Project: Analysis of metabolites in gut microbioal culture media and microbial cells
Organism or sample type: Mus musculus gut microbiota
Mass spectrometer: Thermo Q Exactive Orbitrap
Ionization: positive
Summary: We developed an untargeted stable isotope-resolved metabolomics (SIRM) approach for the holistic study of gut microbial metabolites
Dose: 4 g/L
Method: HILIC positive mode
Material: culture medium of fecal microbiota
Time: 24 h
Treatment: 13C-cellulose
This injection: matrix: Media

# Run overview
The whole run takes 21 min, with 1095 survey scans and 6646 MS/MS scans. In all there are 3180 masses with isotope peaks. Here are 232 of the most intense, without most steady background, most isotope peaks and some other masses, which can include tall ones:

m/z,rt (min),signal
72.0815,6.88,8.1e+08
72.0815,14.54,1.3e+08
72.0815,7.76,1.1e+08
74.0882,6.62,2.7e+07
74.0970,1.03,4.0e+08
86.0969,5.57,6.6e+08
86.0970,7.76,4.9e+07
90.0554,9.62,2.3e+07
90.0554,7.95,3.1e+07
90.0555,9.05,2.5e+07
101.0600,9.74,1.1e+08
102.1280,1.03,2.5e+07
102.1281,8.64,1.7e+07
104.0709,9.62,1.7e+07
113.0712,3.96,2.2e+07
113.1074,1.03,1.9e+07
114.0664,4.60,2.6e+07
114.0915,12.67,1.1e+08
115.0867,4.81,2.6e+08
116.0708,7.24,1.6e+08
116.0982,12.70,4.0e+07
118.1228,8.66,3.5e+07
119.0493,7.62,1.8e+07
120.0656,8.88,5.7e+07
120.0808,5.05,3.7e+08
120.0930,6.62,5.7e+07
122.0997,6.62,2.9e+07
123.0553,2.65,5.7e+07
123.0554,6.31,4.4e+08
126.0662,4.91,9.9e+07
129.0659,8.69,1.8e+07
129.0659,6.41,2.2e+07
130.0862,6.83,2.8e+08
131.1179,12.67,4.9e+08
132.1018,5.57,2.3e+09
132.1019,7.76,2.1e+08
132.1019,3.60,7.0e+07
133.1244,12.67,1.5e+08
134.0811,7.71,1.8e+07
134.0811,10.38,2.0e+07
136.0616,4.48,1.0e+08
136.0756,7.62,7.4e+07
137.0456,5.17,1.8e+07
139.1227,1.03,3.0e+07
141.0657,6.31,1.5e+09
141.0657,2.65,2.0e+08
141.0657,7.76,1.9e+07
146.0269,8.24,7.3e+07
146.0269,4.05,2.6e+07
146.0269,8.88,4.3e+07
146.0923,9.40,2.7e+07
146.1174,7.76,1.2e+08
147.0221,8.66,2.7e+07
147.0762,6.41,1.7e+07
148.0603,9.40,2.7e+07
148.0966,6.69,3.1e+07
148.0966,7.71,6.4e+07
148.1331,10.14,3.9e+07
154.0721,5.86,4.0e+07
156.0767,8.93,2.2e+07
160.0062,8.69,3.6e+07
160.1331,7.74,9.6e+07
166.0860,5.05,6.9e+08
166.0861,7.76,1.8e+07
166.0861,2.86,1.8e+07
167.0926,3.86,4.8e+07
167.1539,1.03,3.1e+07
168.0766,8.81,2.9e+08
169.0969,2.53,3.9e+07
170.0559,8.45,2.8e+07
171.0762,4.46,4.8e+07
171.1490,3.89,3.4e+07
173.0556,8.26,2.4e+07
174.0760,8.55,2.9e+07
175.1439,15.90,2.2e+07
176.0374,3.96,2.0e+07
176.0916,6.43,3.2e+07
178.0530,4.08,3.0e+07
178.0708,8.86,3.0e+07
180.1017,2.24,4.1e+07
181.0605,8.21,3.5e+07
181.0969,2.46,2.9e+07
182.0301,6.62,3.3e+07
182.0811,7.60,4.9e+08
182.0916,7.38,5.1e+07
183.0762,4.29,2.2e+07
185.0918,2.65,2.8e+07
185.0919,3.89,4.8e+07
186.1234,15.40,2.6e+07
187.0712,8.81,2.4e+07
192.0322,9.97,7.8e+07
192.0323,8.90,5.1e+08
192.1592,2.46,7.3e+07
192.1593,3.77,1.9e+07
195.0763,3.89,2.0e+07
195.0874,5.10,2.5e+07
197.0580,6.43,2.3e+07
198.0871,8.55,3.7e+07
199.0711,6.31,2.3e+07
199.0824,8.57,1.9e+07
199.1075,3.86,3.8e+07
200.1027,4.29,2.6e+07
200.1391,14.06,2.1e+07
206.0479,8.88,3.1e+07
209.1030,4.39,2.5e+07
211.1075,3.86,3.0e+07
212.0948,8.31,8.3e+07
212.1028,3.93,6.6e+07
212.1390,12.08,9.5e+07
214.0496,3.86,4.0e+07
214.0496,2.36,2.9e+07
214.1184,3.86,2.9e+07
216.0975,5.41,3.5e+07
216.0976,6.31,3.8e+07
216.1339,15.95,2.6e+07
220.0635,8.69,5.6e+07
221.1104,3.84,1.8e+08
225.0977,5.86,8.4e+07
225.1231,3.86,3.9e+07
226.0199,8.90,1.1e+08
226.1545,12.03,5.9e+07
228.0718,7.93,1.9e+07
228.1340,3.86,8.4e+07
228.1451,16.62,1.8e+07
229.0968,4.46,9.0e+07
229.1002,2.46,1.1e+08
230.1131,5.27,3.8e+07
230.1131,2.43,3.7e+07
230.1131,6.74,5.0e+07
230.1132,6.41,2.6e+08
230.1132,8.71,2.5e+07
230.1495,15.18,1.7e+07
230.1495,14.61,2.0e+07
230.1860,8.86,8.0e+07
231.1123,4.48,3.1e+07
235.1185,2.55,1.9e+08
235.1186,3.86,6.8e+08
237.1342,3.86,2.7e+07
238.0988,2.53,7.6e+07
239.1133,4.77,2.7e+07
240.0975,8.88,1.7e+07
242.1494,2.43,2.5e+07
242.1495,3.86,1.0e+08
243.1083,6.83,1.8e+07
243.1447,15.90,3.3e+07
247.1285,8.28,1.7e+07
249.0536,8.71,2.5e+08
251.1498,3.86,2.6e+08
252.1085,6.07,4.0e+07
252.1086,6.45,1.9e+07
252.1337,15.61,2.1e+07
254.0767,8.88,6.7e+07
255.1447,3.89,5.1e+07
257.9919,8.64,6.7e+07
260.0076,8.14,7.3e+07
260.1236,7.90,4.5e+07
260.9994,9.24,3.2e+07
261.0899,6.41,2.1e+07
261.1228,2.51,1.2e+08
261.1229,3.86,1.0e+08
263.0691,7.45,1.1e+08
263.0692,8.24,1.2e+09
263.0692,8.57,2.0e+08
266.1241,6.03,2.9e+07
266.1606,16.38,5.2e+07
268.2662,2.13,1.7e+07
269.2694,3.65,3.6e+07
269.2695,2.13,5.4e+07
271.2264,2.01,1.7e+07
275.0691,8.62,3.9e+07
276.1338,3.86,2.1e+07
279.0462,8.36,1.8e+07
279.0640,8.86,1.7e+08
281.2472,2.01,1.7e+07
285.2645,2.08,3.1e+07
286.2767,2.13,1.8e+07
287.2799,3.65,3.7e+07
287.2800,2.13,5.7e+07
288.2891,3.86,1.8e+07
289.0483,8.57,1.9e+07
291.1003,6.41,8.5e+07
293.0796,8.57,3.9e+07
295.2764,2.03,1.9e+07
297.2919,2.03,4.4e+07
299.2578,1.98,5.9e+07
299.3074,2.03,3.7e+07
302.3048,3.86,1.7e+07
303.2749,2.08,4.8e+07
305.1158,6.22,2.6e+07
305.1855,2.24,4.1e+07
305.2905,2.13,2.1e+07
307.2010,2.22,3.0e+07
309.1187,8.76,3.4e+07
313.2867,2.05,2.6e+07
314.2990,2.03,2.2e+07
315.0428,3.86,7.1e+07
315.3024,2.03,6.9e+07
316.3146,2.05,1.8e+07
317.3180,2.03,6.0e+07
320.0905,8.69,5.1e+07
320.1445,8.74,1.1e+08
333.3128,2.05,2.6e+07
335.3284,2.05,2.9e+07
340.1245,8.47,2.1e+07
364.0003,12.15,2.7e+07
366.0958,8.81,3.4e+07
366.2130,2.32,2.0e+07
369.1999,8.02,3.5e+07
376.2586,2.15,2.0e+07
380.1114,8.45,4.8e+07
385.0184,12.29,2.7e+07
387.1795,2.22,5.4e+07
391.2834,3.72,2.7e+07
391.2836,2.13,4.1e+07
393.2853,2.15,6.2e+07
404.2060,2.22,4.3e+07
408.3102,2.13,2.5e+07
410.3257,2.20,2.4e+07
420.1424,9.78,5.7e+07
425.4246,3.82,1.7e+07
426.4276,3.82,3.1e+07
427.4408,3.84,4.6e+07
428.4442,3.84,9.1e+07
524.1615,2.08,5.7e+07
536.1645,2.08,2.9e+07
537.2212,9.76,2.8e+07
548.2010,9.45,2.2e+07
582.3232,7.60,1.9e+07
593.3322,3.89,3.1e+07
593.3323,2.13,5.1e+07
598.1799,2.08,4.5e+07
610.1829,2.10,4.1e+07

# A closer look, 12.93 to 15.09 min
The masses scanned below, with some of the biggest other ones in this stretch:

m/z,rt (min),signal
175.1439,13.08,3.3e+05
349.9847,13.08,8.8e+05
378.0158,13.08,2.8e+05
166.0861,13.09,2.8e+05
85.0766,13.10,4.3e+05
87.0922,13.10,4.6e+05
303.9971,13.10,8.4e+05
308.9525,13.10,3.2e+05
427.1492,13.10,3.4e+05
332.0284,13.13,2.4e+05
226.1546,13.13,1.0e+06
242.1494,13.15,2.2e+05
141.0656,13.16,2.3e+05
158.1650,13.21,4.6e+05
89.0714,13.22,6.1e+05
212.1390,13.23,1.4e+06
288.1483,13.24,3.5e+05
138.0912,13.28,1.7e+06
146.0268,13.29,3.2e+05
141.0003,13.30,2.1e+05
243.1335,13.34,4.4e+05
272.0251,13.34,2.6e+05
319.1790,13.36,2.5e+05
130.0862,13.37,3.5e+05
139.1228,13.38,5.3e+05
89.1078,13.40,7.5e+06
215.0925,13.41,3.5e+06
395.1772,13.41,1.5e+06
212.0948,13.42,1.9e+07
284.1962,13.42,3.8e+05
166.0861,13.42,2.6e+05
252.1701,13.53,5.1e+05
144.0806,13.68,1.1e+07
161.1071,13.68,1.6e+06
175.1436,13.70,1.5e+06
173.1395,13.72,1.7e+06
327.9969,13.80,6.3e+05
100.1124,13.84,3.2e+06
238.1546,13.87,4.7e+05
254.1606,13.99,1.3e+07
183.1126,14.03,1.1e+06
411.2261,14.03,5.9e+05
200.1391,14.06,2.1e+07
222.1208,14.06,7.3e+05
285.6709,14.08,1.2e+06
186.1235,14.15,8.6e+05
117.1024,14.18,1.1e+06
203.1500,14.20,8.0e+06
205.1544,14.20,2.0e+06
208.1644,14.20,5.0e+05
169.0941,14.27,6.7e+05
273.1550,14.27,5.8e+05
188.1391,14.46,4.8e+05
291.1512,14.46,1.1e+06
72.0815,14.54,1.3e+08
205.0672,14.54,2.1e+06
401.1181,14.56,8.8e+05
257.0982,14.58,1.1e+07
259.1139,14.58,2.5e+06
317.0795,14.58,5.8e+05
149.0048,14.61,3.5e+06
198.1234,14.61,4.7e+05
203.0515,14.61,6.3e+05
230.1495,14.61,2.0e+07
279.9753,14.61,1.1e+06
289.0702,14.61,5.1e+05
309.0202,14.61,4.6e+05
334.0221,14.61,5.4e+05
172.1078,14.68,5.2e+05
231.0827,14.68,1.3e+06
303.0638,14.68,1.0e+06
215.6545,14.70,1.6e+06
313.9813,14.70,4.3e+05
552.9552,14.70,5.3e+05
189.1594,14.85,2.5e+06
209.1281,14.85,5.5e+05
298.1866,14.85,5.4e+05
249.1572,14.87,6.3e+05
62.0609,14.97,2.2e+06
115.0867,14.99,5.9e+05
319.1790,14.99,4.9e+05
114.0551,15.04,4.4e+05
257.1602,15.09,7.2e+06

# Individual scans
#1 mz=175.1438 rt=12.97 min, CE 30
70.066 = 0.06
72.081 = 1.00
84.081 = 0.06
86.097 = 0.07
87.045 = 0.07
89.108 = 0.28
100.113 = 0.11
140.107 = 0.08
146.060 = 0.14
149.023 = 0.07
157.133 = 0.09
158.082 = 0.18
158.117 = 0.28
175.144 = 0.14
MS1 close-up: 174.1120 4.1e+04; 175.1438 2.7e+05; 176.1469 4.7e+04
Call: Likely formula C8H18N2O2 ([M+H]+, ion C8H19N2O2+).
Assigned peaks:
- m/z 70.066 C4H8N+
- m/z 72.081 C4H10N+
- m/z 84.081 C5H10N+ (C3H9NO2 lost)
- m/z 86.097 C5H12N+ (C3H7NO2 lost)
- m/z 87.045 C4H7O2+ (C4H12N2 lost)
- m/z 89.108 C4H13N2+ (C4H6O2 lost)
- m/z 100.113 C6H14N+ (C2H5NO2 lost)
- m/z 140.107 C8H14NO+ (H2O + NH3 lost)
- m/z 157.133 C8H17N2O+ (H2O lost)
- m/z 158.117 C8H16NO2+ (NH3 lost)
- m/z 175.144 C8H19N2O2+ precursor

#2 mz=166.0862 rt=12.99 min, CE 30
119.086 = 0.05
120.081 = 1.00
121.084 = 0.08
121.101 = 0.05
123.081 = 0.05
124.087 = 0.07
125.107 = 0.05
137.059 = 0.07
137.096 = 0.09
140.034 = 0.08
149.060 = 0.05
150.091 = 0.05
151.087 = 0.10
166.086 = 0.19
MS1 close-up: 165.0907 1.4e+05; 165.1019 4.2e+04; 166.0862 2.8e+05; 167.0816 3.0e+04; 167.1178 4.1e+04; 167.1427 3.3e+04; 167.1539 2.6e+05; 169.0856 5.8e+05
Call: [M+H]+ of C9H11NO2, probably Phenylalanine, NC(Cc1ccccc1)C(=O)O. Likely class: Carboxylic acids and derivatives.
Possible structures for C9H11NO2 [M+H]+ (probability):
- 0.88 Phenylalanine, NC(Cc1ccccc1)C(=O)O
- 0.12 none of these
Assigned peaks:
- m/z 120.081 C8H10N+ phenylalanine immonium
- m/z 123.081 C8H11O+ (HNCO lost)
- m/z 137.059 C8H9O2+ (CH3N lost)
- m/z 149.060 C9H9O2+ (NH3 lost)
- m/z 166.086 C9H12NO2+ precursor

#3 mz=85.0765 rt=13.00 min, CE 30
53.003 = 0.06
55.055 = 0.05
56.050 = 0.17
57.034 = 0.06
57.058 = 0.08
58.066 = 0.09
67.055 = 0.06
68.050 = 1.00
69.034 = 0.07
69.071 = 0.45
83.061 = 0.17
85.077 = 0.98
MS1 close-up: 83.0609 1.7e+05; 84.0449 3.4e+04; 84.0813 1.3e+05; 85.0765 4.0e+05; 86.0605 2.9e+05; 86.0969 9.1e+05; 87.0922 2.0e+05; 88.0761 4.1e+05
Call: Best ion formula, uncertain: C4H9N2+.
Assigned peaks:
- m/z 56.050 C3H6N+ (CH3N lost)
- m/z 58.066 C3H8N+ (HCN lost)
- m/z 68.050 C4H6N+ (NH3 lost)
- m/z 85.077 C4H9N2+ precursor

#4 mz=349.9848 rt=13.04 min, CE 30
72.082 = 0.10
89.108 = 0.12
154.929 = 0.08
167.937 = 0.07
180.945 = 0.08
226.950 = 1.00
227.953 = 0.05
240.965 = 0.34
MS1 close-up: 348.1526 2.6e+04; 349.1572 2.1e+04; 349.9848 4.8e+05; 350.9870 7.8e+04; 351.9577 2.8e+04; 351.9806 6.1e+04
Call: Reads as inorganic or metal-containing ion.

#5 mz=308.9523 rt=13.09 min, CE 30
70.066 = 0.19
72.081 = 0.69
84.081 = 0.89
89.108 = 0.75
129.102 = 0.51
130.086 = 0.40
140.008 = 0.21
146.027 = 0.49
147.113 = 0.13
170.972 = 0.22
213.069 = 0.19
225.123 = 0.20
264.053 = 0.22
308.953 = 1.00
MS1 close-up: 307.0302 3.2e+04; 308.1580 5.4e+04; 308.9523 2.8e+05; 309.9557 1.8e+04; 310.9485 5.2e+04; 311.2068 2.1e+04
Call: By mass alone: 89.108 C4H13N2+, 84.081 C5H10N+, 72.081 C4H10N+, 70.066 C4H8N+. Commonly read as 84.081 (lysine or pipecolate immonium), 70.066 (proline immonium), though other structures fit. No confident formula. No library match.

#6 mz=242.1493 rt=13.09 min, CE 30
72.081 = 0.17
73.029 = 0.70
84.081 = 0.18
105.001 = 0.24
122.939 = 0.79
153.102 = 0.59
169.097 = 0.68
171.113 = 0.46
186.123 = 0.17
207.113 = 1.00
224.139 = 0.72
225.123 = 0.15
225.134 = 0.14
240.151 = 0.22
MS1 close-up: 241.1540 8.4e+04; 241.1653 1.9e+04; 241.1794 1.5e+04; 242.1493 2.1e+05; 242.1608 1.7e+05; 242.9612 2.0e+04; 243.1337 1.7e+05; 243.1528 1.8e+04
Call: Best ion formula, uncertain: C11H20N3O3+.
Assigned peaks:
- m/z 72.081 C4H10N+
- m/z 73.029 C3H5O2+
- m/z 84.081 C5H10N+
- m/z 153.102 C8H13N2O+ (C3H7NO2 lost)
- m/z 169.097 C8H13N2O2+ (C3H7NO lost)
- m/z 171.113 C8H15N2O2+ (C3H5NO lost)
- m/z 186.123 C8H16N3O2+ (C3H4O lost)
- m/z 207.113 C11H15N2O2+ (H2O + NH3 lost)
- m/z 224.139 C11H18N3O2+ (H2O lost)
- m/z 225.123 C11H17N2O3+ (NH3 lost)

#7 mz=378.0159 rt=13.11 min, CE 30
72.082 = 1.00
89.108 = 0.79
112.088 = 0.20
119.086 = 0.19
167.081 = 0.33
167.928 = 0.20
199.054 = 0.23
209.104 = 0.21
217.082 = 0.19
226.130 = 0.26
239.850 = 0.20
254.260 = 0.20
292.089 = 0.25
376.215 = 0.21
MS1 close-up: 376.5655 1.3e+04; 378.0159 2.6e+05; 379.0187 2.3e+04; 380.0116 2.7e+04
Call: By mass alone: 119.086 C9H11+, 89.108 C4H13N2+, 72.082 C4H10N+. No confident formula. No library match.

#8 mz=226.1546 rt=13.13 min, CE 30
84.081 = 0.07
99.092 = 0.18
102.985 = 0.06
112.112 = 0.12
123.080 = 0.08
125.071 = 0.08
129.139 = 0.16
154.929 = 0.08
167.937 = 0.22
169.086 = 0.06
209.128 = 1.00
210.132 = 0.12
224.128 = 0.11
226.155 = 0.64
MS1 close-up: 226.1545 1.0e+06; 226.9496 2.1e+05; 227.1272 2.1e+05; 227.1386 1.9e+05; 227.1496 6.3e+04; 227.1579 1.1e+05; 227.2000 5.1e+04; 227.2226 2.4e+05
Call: Likely formula C11H19N3O2 ([M+H]+, ion C11H20N3O2+).
Assigned peaks:
- m/z 84.081 C5H10N+
- m/z 99.092 C5H11N2+
- m/z 112.112 C7H14N+
- m/z 123.080 C8H11O+
- m/z 125.071 C6H9N2O+
- m/z 129.139 C7H17N2+ (C4H3NO2 lost)
- m/z 209.128 C11H17N2O2+ (NH3 lost)
- m/z 226.155 C11H20N3O2+ precursor

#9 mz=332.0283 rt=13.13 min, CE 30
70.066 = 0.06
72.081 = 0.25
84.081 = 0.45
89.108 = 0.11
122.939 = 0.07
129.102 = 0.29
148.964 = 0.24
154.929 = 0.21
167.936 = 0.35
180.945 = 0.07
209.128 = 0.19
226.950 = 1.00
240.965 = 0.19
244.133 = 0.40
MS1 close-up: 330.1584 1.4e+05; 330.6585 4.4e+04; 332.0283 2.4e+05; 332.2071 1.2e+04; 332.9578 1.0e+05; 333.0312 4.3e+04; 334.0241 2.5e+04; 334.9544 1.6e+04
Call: Neutral losses: C3H9NO2 to 240.965. By mass alone: 89.108 C4H13N2+, 84.081 C5H10N+, 72.081 C4H10N+, 70.066 C4H8N+. Commonly read as 84.081 (lysine or pipecolate immonium), though other structures fit. No confident formula. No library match.

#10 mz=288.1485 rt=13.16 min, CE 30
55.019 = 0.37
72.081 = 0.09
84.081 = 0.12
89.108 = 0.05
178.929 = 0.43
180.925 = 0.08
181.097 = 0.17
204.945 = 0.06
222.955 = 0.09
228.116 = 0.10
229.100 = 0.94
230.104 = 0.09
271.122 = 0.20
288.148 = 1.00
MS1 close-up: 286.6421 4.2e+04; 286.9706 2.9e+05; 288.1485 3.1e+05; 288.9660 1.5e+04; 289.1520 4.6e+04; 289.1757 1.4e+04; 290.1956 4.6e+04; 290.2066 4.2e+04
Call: Likely formula C11H21N5O2S ([M+H]+, ion C11H22N5O2S+).
Possible structures for C11H21N5O2S [M+H]+ (probability):
- 0.19 CSCCC1NC(=O)C(CCCNC(=N)N)NC1=O (in silico)
- 0.81 none of these
Assigned peaks:
- m/z 55.019 C3H3O+
- m/z 72.081 C4H10N+
- m/z 84.081 C5H10N+
- m/z 89.108 C4H13N2+
- m/z 181.097 C9H13N2O2+
- m/z 228.116 C10H18N3OS+ (CH4N2O lost)
- m/z 229.100 C10H17N2O2S+ (CH5N3 lost)
- m/z 271.122 C11H19N4O2S+ (NH3 lost)
- m/z 288.148 C11H22N5O2S+ precursor

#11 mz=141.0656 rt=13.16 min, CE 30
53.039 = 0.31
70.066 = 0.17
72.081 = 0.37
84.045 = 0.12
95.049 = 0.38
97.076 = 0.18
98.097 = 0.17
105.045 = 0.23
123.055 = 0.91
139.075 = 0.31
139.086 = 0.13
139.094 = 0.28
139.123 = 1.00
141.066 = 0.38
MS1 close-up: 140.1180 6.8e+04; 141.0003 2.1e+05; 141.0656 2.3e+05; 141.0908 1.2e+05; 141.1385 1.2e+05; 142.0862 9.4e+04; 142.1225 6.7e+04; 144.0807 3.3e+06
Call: Likely formula C6H8N2O2 ([M+H]+, ion C6H9N2O2+). The spectrum may be mixed.

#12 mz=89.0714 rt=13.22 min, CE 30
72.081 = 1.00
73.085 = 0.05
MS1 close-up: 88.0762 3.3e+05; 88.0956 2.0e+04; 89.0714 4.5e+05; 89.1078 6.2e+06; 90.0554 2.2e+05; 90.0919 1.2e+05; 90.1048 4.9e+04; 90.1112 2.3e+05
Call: The ion is C3H9N2O+. This scan alone may not settle the call. Much of the strong signal is not assigned to this ion. The spectrum may be mixed.

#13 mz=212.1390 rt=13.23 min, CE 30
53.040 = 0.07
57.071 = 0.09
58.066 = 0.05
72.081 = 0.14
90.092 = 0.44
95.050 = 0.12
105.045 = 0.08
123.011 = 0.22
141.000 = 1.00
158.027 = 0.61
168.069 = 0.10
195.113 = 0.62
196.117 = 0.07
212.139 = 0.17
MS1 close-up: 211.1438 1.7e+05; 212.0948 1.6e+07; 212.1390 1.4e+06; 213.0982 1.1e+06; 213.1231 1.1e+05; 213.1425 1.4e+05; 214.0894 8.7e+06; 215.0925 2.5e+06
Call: Best ion formula, uncertain: C10H18N3O2+. The spectrum may be mixed.

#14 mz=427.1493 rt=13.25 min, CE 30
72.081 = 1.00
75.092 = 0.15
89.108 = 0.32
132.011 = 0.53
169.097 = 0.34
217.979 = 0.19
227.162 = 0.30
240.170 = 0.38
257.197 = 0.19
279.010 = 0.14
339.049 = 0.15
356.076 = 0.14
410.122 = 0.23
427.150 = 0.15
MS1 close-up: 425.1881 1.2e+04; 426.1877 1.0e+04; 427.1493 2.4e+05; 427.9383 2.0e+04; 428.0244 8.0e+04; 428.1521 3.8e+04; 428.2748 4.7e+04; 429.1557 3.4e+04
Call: Neutral losses: NH3 to 410.122. By mass alone: 89.108 C4H13N2+, 75.092 C3H11N2+, 72.081 C4H10N+. Candidate ion formulas, none certain: C14H27N4O9S+, score 0.35. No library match.

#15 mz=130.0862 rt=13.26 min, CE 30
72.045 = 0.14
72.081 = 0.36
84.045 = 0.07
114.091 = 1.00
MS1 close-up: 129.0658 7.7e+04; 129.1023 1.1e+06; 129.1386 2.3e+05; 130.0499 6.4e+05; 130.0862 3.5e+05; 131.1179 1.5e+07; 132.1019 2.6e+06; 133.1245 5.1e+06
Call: Likely formula C6H11NO2 ([M+H]+, ion C6H12NO2+). The spectrum may be mixed.

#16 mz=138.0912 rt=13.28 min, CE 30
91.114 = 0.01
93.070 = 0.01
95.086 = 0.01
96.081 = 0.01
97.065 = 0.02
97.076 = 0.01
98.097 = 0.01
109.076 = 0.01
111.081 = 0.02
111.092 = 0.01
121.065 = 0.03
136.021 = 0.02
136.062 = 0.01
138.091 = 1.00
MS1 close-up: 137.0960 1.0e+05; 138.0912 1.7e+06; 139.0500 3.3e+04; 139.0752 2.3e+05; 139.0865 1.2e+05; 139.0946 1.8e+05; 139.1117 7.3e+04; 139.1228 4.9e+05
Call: The ion is C8H12NO+.
Assigned peaks:
- m/z 93.070 C7H9+ (CH3NO lost)
- m/z 95.086 C7H11+ (HNCO lost)
- m/z 96.081 C6H10N+ (C2H2O lost)
- m/z 97.065 C6H9O+ (C2H3N lost)
- m/z 111.081 C7H11O+ (HCN lost)
- m/z 121.065 C8H9O+ (NH3 lost)
- m/z 138.091 C8H12NO+ precursor

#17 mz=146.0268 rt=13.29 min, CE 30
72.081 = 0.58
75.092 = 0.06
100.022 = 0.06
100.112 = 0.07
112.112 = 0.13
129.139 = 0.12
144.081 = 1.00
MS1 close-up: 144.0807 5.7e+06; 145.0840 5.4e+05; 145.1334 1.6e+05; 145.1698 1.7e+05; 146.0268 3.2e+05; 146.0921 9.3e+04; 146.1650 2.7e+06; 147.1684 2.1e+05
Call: Best ion formula, uncertain: C5H8NO2S+. Much of the strong signal is not assigned to this ion. The spectrum may be mixed.

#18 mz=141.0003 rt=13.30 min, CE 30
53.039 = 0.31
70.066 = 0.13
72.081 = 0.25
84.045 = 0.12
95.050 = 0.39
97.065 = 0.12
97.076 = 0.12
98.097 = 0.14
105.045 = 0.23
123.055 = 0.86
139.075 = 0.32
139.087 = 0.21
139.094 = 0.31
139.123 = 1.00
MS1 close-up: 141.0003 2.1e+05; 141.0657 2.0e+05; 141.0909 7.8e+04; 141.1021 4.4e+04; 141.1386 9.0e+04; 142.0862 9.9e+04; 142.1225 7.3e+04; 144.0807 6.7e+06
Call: By mass alone: 53.039 C4H5+. No confident formula. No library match. The spectrum may be mixed.

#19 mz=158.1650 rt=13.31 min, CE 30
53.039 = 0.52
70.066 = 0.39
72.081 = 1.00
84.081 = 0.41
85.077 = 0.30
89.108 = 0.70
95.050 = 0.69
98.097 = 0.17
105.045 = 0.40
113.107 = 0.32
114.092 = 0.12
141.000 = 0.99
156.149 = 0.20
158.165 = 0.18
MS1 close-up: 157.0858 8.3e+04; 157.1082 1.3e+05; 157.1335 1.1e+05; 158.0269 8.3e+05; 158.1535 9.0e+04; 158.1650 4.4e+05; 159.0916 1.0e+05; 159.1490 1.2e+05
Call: The ion is C8H20N3+.
Assigned peaks:
- m/z 53.039 C4H5+
- m/z 70.066 C4H8N+ (C4H12N2 lost)
- m/z 72.081 C4H10N+ (C4H10N2 lost)
- m/z 84.081 C5H10N+ (C3H10N2 lost)
- m/z 85.077 C4H9N2+ (C4H11N lost)
- m/z 89.108 C4H13N2+ (C4H7N lost)
- m/z 98.097 C6H12N+ (C2H8N2 lost)
- m/z 113.107 C6H13N2+ (C2H7N lost)
- m/z 158.165 C8H20N3+ precursor

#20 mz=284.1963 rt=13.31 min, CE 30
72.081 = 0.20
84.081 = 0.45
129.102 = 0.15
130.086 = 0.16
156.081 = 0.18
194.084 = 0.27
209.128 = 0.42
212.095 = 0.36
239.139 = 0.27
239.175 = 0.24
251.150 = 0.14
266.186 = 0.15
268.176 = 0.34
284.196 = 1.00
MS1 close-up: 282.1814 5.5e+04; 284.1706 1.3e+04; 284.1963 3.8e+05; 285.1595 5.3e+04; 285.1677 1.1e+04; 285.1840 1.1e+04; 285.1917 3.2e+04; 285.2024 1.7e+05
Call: Neutral losses: H2O to 266.186, CH3NO to 239.175, C2H7N to 239.139. By mass alone: 84.081 C5H10N+, 72.081 C4H10N+. Commonly read as 84.081 (lysine or pipecolate immonium), though other structures fit. No confident formula. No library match.

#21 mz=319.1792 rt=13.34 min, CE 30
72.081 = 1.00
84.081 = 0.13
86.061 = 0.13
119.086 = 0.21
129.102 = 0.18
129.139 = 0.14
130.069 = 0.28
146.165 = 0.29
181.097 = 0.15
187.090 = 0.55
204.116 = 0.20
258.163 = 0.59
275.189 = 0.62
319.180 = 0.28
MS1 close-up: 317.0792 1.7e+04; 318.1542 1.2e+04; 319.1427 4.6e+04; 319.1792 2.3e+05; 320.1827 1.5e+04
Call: Neutral losses: CO2 to 275.189. Candidate ion formulas, none certain: C13H27N4O3S+, score 0.83. If right, neutral C13H26N4O3S, [M+H]+. Assuming C13H27N4O3S+: fragments: 275.189 C12H27N4OS+, 258.163 C12H24N3OS+, 204.116 C8H18N3OS+, 187.090 C8H15N2OS+, 181.097 C9H13N2O2+, 146.165 C7H20N3+, 130.069 C6H12NS+, 129.139 C7H17N2+, 129.102 C6H13N2O+, 119.086 C9H11+, 86.061 C4H8NO+, 84.081 C5H10N+, 72.081 C4H10N+. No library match.

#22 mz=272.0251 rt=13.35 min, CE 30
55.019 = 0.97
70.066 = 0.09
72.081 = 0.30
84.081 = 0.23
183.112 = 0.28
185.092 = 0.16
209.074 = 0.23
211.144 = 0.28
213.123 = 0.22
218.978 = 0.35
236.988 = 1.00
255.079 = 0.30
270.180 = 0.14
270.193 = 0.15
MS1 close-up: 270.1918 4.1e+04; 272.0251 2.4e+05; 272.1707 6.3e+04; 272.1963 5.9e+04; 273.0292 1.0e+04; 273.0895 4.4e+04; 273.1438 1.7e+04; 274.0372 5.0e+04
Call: Neutral losses: H2O + NH3 to 236.988. By mass alone: 70.066 C4H8N+, 55.019 C3H3O+. Candidate ion formulas, none certain: C10H11ClN3O2S+, score 0.36. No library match.

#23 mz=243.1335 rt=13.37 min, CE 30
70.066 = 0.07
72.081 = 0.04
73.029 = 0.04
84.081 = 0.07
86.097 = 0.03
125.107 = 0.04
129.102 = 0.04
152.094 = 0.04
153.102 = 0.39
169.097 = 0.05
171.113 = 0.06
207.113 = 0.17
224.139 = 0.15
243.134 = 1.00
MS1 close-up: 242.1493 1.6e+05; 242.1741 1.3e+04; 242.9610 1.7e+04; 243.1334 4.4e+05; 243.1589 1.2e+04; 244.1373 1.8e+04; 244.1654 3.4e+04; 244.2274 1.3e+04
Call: Best ion formula, uncertain: C11H19N2O4+.
Assigned peaks:
- m/z 70.066 C4H8N+
- m/z 72.081 C4H10N+
- m/z 73.029 C3H5O2+
- m/z 84.081 C5H10N+
- m/z 86.097 C5H12N+
- m/z 125.107 C7H13N2+
- m/z 129.102 C6H13N2O+
- m/z 152.094 C8H12N2O+•
- m/z 153.102 C8H13N2O+ (C3H6O3 lost)
- m/z 169.097 C8H13N2O2+ (C3H6O2 lost)
- m/z 171.113 C8H15N2O2+ (C3H4O2 lost)
- m/z 207.113 C11H15N2O2+ (2 H2O lost)
- m/z 243.134 C11H19N2O4+ precursor

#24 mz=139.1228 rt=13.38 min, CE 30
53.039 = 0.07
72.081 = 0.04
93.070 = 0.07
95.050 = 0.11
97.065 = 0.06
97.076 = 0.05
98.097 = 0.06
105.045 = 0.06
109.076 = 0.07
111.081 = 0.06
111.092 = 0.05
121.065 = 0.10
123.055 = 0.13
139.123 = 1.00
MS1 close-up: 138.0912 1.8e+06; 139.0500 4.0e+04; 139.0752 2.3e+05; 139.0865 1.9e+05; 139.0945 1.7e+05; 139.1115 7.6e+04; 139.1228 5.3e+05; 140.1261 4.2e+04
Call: Best ion formula, uncertain: C8H15N2+. The spectrum may be mixed.

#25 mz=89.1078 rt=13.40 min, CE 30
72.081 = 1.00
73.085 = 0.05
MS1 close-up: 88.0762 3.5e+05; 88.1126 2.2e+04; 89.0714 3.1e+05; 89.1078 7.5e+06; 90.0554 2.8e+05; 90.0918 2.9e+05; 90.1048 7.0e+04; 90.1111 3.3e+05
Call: Likely formula C4H12N2 ([M+H]+, ion C4H13N2+). Likely class: Organonitrogen compounds.
Possible structures for C4H12N2 [M+H]+ (probability):
- 0.45 Putrescine, NCCCCN
- 0.55 none of these
Assigned peaks:
- m/z 72.081 C4H10N+ (NH3 lost)

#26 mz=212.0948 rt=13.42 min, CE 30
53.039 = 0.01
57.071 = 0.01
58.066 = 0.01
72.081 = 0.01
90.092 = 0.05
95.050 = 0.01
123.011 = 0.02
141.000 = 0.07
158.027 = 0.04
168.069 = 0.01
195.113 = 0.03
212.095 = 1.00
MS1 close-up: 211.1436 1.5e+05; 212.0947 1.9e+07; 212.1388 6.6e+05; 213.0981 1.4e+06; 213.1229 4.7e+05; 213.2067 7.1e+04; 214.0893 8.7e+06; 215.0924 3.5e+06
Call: Best ion formula, uncertain: C7H18NO4S+.

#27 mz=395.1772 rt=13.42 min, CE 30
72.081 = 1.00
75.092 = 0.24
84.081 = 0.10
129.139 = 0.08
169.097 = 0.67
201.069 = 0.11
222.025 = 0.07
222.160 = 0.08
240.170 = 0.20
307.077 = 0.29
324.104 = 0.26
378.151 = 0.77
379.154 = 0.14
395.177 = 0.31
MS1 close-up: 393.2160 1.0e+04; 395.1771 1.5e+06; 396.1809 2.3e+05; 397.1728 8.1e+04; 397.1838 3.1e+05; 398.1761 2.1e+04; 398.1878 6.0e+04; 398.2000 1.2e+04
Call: Likely formula C15H30N4O4S2 ([M+H]+, ion C15H31N4O4S2+). Likely class: Carboxylic acids and derivatives.
Assigned peaks:
- m/z 72.081 C4H10N+
- m/z 75.092 C3H11N2+
- m/z 84.081 C5H10N+
- m/z 129.139 C7H17N2+
- m/z 169.097 C8H13N2O2+
- m/z 201.069 C8H13N2O2S+
- m/z 222.025 C7H12NO3S2+
- m/z 222.160 C12H20N3O+
- m/z 240.170 C12H22N3O2+
- m/z 307.077 C11H19N2O4S2+ (C4H12N2 lost)
- m/z 324.104 C11H22N3O4S2+ (C4H9N lost)
- m/z 378.151 C15H28N3O4S2+ (NH3 lost)
- m/z 395.177 C15H31N4O4S2+ precursor

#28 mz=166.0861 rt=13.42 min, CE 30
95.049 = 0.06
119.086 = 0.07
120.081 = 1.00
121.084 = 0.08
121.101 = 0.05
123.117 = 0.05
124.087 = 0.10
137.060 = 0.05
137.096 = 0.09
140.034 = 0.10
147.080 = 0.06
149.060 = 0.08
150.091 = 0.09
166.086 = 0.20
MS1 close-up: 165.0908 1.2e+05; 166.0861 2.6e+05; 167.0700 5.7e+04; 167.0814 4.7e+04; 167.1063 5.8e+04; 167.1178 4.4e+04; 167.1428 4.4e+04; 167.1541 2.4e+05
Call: Likely formula C9H11NO2 ([M+H]+, ion C9H12NO2+).
Possible structures for C9H11NO2 [M+H]+ (probability):
- 0.10 Phenylalanine, NC(Cc1ccccc1)C(=O)O
- 0.90 none of these
Assigned peaks:
- m/z 95.049 C6H7O+ (C3H5NO lost)
- m/z 120.081 C8H10N+ (CH2O2 lost)
- m/z 137.060 C8H9O2+ (CH3N lost)
- m/z 149.060 C9H9O2+ (NH3 lost)
- m/z 166.086 C9H12NO2+ precursor

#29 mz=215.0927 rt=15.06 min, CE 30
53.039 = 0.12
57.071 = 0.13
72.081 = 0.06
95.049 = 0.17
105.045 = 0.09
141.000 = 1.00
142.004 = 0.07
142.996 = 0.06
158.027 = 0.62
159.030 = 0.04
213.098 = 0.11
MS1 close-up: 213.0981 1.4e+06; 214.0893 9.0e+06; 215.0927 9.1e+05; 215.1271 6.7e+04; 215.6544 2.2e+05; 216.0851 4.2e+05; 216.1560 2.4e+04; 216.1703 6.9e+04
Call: Neutral losses: C6H10O5 to 53.039. By mass alone: 105.045 C6H5N2+, 95.049 C6H7O+, 72.081 C4H10N+, 57.071 C4H9+, 53.039 C4H5+. No confident formula. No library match.

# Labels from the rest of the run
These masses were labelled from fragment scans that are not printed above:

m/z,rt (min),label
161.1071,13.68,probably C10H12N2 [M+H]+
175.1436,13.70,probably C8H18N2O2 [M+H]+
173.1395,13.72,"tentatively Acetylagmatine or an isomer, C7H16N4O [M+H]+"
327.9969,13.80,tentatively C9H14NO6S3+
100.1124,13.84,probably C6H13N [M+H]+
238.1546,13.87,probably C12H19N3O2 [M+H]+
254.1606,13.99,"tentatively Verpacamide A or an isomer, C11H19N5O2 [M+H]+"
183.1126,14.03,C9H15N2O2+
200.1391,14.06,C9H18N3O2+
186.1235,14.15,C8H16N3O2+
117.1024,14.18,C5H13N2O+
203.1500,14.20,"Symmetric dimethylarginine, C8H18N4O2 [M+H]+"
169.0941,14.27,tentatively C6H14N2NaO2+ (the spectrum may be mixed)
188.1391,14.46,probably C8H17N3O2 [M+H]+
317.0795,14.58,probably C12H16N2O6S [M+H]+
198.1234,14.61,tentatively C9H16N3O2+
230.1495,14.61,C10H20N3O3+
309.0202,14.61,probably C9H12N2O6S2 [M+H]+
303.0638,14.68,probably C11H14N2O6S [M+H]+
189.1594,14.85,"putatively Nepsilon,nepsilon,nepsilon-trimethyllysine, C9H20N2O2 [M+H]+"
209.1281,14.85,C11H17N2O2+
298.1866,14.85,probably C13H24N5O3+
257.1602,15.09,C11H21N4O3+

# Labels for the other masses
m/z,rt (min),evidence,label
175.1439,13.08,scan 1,probably C8H18N2O2 [M+H]+
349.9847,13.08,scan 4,probably an inorganic or metal-containing ion
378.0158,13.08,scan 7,unknown
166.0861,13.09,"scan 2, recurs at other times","likely Phenylalanine, C9H11NO2 [M+H]+ (perhaps background, or a peak's tail)"
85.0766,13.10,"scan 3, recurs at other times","tentatively C4H9N2+ (perhaps background, or a peak's tail)"
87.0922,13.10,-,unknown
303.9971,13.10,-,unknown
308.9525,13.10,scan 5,unknown
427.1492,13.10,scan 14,unknown
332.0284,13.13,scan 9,unknown
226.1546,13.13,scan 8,probably C11H19N3O2 [M+H]+
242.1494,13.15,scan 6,tentatively C11H20N3O3+
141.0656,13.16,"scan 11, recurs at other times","probably C6H8N2O2 [M+H]+ (the spectrum may be mixed) (perhaps background, or a peak's tail)"
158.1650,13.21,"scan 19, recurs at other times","C8H20N3+ (perhaps background, or a peak's tail)"
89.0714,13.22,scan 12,probably C3H9N2O+ (the spectrum may be mixed)
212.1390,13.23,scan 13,tentatively C10H18N3O2+ (the spectrum may be mixed)
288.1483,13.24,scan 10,probably C11H21N5O2S [M+H]+
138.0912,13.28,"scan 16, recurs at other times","C8H12NO+ (perhaps background, or a peak's tail)"
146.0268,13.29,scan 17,tentatively C5H8NO2S+ (the spectrum may be mixed)
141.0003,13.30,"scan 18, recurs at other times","unknown (perhaps background, or a peak's tail)"
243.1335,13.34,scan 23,tentatively C11H19N2O4+
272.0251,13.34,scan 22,unknown
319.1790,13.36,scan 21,unknown
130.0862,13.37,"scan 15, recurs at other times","probably C6H11NO2 [M+H]+ (the spectrum may be mixed) (perhaps background, or a peak's tail)"
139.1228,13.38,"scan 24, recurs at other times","tentatively C8H15N2+ (the spectrum may be mixed) (perhaps background, or a peak's tail)"
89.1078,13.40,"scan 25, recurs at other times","probably C4H12N2 [M+H]+ (perhaps background, or a peak's tail)"
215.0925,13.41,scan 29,unknown
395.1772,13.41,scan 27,probably C15H30N4O4S2 [M+H]+
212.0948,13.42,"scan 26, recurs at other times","tentatively C7H18NO4S+ (perhaps background, or a peak's tail)"
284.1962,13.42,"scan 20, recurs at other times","unknown (perhaps background, or a peak's tail)"
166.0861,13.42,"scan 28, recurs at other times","probably C9H11NO2 [M+H]+ (perhaps background, or a peak's tail)"
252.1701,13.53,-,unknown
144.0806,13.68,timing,probably [M+H-NH3]+ of the molecule that gives 161.1071 (C10H12N2)
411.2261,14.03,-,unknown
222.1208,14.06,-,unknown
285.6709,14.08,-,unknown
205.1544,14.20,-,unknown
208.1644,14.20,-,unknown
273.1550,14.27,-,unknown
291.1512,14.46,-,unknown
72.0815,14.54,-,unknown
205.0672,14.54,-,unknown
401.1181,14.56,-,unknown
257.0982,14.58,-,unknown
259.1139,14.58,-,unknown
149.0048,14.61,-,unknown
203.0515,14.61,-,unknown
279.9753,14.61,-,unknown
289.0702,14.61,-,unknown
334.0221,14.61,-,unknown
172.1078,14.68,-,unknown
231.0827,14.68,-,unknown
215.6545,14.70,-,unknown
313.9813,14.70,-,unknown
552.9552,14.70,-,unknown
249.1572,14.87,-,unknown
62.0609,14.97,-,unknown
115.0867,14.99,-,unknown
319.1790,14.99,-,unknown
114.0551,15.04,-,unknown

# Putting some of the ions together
- At 13.68 min, 2 masses probably come from one molecule, C10H12N2: 161.1071 [M+H]+ and 144.0806 [M+H-NH3]+.